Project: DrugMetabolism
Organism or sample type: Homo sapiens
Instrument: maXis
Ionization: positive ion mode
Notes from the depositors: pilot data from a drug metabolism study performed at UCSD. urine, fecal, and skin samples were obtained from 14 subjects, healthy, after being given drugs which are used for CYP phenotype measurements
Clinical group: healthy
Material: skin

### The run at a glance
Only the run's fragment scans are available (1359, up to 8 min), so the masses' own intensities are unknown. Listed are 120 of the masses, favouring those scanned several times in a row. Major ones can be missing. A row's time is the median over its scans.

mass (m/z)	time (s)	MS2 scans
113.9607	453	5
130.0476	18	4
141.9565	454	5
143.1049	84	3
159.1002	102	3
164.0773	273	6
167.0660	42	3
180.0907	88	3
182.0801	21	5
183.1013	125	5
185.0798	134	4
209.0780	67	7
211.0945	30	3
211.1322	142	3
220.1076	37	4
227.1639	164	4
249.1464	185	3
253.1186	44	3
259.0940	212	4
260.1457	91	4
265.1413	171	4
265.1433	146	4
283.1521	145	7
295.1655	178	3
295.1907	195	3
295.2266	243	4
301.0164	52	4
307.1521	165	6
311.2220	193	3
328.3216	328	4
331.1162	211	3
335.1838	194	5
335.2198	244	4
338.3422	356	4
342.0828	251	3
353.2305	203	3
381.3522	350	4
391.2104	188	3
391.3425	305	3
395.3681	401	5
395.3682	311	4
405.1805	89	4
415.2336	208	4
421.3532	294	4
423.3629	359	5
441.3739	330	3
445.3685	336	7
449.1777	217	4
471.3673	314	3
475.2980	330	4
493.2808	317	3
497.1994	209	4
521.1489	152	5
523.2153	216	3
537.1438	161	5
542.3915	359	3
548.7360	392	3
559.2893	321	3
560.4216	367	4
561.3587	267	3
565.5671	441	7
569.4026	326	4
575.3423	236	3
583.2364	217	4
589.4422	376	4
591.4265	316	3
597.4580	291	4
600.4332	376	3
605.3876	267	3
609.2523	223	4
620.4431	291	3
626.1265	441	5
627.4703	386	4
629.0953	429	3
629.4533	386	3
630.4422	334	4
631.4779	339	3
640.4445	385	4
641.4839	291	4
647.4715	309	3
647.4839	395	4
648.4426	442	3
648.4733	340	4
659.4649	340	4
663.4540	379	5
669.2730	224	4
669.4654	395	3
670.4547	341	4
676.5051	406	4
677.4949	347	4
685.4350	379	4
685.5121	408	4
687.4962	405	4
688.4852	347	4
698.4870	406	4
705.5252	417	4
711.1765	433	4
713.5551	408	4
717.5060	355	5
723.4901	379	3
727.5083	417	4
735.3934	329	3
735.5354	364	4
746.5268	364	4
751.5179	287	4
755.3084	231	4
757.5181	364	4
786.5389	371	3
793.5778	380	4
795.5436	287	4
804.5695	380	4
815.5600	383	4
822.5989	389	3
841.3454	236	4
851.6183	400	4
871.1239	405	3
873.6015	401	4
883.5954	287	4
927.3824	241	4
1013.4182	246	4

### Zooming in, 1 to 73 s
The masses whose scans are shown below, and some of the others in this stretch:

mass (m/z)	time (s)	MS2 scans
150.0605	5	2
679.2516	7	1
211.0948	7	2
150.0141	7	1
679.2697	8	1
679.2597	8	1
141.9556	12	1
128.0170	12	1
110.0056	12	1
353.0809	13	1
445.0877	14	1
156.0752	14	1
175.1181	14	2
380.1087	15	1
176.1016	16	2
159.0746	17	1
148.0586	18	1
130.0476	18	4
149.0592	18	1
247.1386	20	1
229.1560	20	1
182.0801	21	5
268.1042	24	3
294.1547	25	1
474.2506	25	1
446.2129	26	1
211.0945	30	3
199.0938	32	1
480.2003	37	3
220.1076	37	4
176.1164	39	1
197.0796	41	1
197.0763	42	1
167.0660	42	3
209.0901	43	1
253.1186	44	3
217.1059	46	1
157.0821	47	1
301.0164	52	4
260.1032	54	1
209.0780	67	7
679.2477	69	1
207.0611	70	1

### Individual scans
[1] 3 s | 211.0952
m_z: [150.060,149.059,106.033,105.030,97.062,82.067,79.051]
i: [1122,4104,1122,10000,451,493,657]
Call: The ion is C11H15O4+. A better scan would help confirm this. Much of the strong signal is not assigned to this ion.

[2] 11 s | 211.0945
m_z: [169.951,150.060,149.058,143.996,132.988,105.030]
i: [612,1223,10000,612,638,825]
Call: Likely 2-(2-Hydroxyethoxy)ethyl benzoate, O=C(OCCOCCO)c1ccccc1 (C11H14O4, [M+H]+). A better scan would help confirm this.
Annotated peaks: 149.058 C9H9O2+ (*CCOC(=O)c1ccccc1)
Structure candidates for C11H14O4 [M+H]+, most likely first: 2-(2-Hydroxyethoxy)ethyl benzoate, O=C(OCCOCCO)c1ccccc1 70% | not listed 30%

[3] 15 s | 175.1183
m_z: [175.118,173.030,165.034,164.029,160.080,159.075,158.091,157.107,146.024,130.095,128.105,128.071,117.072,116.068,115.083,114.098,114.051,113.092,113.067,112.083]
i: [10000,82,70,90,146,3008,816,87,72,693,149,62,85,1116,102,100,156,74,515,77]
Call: The ion is C6H15N4O2+.

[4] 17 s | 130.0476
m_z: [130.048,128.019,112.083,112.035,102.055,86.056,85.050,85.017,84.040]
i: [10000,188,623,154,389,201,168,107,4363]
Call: The ion is C3H9NNaO3+. A better scan would help confirm this.

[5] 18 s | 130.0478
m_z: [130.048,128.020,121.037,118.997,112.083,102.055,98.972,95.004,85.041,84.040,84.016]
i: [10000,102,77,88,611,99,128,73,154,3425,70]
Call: The ion is C3H9NNaO3+. A better scan would help confirm this.
Annotated peaks: 84.040 C2H7NNaO+ (CH2O2 lost) | 130.048 precursor

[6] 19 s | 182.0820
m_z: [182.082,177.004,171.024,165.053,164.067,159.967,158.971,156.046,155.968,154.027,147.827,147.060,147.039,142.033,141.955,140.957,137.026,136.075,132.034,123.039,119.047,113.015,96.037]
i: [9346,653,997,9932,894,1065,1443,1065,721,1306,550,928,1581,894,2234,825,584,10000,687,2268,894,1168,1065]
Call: Likely Tyrosine, NC(Cc1ccc(O)cc1)C(=O)O (C9H11NO3, [M+H]+). A better scan would help confirm this.
Annotated peaks: 136.075 C8H10NO+ tyrosine immonium | 165.053 C9H9O3+ (NH3 lost) | 182.082 precursor
Structure candidates for C9H11NO3 [M+H]+, most likely first: Tyrosine, NC(Cc1ccc(O)cc1)C(=O)O 88% | not listed 12%

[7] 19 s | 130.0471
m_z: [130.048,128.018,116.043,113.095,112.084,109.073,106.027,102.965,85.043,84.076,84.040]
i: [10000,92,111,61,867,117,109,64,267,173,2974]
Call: The ion is C3H9NNaO3+. A better scan would help confirm this.
Annotated peaks: 84.040 C2H7NNaO+ (CH2O2 lost) | 130.048 precursor

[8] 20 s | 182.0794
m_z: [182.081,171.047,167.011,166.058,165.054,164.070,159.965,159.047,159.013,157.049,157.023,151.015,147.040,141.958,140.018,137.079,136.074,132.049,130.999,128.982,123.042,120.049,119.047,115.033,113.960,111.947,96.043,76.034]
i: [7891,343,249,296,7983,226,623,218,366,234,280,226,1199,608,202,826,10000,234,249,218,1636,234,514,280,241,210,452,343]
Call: C9H11NO3, seen as [M+H]+; assigned to Tyrosine, NC(Cc1ccc(O)cc1)C(=O)O. A better scan would help confirm this.
Annotated peaks: 96.043 C5H6NO+ (C4H6O2 lost) | 119.047 C8H7O+ (CH5NO2 lost) | 136.074 C8H10NO+ tyrosine immonium | 165.054 C9H9O3+ (NH3 lost) | 182.081 precursor
Structure candidates for C9H11NO3 [M+H]+, most likely first: Tyrosine, NC(Cc1ccc(O)cc1)C(=O)O 91% | not listed 9%

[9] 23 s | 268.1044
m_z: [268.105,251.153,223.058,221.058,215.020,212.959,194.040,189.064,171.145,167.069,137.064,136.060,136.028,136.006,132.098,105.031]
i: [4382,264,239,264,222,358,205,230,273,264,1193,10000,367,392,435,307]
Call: Ion C10H14N5O4+, likely [M+H]+ of C10H13N5O4; structure open.
Structure candidates for C10H13N5O4 [M+H]+, most likely first: Adenosine, Nc1ncnc2c1ncn2C1OC(CO)C(O)C1O 26% | 2-(6-aminopurin-9-yl)-5-methoxyoxolane-3,4-diol, COC1OC(n2cnc3c(N)ncnc32)C(O)C1O 7% | not listed 67%

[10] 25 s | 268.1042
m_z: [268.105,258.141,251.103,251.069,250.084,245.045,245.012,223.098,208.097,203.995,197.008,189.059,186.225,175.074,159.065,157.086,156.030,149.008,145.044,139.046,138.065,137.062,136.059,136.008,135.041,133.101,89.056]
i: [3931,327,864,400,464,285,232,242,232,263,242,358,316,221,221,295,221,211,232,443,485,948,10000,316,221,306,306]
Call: Ion C10H14N5O4+, likely [M+H]+ of C10H13N5O4; structure open.
Structure candidates for C10H13N5O4 [M+H]+, most likely first: Adenosine, Nc1ncnc2c1ncn2C1OC(CO)C(O)C1O 26% | not listed 74%

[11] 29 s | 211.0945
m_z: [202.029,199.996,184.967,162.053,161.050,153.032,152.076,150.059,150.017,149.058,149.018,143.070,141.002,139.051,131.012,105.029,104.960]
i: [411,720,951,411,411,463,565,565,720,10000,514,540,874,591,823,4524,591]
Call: Likely 2-(2-Hydroxyethoxy)ethyl benzoate, O=C(OCCOCCO)c1ccccc1 (C11H14O4, [M+H]+). A better scan would help confirm this.
Annotated peaks: 143.070 C7H11O3+ (C4H4O lost) | 149.058 C9H9O2+ (*CCOC(=O)c1ccccc1)
Structure candidates for C11H14O4 [M+H]+, most likely first: 2-(2-Hydroxyethoxy)ethyl benzoate, O=C(OCCOCCO)c1ccccc1 77% | not listed 23%

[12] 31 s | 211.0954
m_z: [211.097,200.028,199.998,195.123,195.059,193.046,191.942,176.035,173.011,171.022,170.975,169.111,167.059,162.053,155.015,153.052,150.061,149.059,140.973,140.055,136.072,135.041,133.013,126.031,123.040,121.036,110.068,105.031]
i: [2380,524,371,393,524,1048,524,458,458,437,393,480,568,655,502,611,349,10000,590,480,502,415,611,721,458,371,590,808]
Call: Likely 2-(2-Hydroxyethoxy)ethyl benzoate, O=C(OCCOCCO)c1ccccc1 (C11H14O4, [M+H]+). A better scan would help confirm this.
Annotated peaks: 149.059 C9H9O2+ (*CCOC(=O)c1ccccc1) | 211.097 precursor
Structure candidates for C11H14O4 [M+H]+, most likely first: 2-(2-Hydroxyethoxy)ethyl benzoate, O=C(OCCOCCO)c1ccccc1 76% | not listed 24%

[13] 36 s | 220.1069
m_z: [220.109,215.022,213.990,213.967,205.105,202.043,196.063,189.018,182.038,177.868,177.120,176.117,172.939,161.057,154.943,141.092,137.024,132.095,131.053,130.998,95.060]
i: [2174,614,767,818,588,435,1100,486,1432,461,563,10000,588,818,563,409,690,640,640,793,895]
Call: Neutral losses: CO2 to 176.117. Formula candidates: C11H14N3O2+, score 0.13. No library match.

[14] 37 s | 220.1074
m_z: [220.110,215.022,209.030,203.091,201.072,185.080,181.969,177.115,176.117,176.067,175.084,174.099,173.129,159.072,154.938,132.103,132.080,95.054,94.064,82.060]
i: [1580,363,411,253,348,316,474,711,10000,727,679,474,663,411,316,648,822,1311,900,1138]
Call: Neutral losses: CO2 to 176.117. Small ions: 132.080 C9H10N+. Formula candidates: C11H14N3O2+, score 0.20. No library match.

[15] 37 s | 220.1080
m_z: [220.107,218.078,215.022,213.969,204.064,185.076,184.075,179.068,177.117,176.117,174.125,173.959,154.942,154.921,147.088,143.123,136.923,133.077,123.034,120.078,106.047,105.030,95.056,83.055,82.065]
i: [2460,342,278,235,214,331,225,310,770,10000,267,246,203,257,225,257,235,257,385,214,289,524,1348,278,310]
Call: Neutral losses: CO2 to 176.117. Formula candidates: C11H14N3O2+, score 0.36. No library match.

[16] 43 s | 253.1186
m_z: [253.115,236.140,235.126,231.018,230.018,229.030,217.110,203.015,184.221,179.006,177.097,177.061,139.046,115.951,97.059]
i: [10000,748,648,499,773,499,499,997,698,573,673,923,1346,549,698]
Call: Ion formula probably C12H17N2O4+. A better scan would help confirm this.

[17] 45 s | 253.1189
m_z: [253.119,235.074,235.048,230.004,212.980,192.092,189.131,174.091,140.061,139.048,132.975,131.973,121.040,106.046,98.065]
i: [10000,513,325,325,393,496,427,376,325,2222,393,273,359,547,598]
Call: Ion formula probably C12H17N2O4+. A better scan would help confirm this.

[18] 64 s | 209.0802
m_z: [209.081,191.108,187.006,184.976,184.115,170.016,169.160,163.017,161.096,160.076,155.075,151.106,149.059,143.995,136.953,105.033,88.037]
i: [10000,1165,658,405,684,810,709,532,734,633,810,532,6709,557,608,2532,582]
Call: Ion formula probably C11H13O4+.
Annotated peaks: 105.033 C7H5O+ | 149.059 C9H9O2+ (C2H4O2 lost) | 209.081 precursor
Structure candidates for C11H12O4 [M+H]+, most likely first: 3,3-dimethoxy-1-phenylpropane-1,2-dione, COC(OC)C(=O)C(=O)c1ccccc1 11% | 2-acetyloxyethyl benzoate, CC(=O)OCCOC(=O)c1ccccc1 3% | not listed 86%

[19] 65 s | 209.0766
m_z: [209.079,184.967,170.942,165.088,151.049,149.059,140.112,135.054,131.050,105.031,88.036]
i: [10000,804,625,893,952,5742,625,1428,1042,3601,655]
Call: Ion formula probably C9H14NaO4+. A better scan would help confirm this.
Annotated peaks: 105.031 C5H6NaO+ | 131.050 C9H7O+ | 149.059 C9H9O2+ | 165.088 C8H14NaO2+ (CO2 lost) | 209.079 precursor

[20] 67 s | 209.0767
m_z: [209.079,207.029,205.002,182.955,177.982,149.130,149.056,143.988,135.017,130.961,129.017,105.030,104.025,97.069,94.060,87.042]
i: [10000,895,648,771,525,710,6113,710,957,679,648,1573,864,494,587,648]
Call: Ion formula probably C9H14NaO4+. A better scan would help confirm this.
Annotated peaks: 87.042 C4H7O2+ | 105.030 C5H6NaO+ | 129.017 C5H5O4+ (C4H9Na lost) | 149.056 C7H10NaO2+ (C2H4O2 lost) | 209.079 precursor

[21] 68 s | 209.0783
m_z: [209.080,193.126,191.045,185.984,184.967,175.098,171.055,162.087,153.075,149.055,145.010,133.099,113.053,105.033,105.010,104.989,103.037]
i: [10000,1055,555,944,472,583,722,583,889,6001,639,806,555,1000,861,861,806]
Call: Ion formula probably C9H14NaO4+. A better scan would help confirm this.
Annotated peaks: 103.037 C4H7O3+ | 105.033 C7H5O+ | 149.055 C7H10NaO2+ (C2H4O2 lost) | 209.080 precursor

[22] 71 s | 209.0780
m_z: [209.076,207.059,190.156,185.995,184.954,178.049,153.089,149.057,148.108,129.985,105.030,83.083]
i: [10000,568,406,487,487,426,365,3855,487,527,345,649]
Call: Ion formula probably C9H14NaO4+. A better scan would help confirm this.

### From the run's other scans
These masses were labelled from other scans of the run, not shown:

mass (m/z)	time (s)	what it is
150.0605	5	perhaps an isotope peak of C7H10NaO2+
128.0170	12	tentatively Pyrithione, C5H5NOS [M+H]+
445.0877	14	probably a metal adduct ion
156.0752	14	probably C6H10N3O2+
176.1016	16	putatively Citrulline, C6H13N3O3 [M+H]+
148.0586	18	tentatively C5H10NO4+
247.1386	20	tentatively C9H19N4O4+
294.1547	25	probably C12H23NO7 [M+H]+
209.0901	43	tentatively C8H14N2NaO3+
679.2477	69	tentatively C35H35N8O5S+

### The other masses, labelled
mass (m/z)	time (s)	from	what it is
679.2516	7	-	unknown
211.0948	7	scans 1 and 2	likely 2-(2-Hydroxyethoxy)ethyl benzoate, C11H14O4 [M+H]+, usually a lab contaminant
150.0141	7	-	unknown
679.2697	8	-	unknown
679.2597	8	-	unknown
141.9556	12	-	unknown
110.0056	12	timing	probably [M+H-H2O]+ of the molecule that gives 128.0170 (tentatively Pyrithione)
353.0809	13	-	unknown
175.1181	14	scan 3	probably C6H15N4O2+
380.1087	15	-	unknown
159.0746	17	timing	probably [M+H-NH3]+ of the molecule that gives 176.1016 (putatively Citrulline)
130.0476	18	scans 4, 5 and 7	probably C3H9NNaO3+
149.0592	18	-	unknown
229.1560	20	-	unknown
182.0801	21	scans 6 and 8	likely Tyrosine, C9H11NO3 [M+H]+
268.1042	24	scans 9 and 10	probably C10H13N5O4 [M+H]+
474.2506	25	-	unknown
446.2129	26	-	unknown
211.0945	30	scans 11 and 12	likely 2-(2-Hydroxyethoxy)ethyl benzoate, C11H14O4 [M+H]+, usually a lab contaminant
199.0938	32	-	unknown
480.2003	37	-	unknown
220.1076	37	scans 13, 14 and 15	unknown
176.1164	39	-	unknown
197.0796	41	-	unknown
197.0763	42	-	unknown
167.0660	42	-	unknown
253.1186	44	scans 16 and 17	tentatively C12H17N2O4+
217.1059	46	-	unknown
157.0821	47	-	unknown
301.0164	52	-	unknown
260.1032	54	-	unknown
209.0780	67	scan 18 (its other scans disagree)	tentatively C11H13O4+
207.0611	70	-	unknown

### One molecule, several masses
- At 12 s, 2 masses probably come from one molecule, tentatively Pyrithione (C5H5NOS): 128.0170 [M+H]+ and 110.0056 [M+H-H2O]+.
- At 16 s, 2 masses probably come from one molecule, putatively Citrulline (C6H13N3O3): 176.1016 [M+H]+ and 159.0746 [M+H-NH3]+.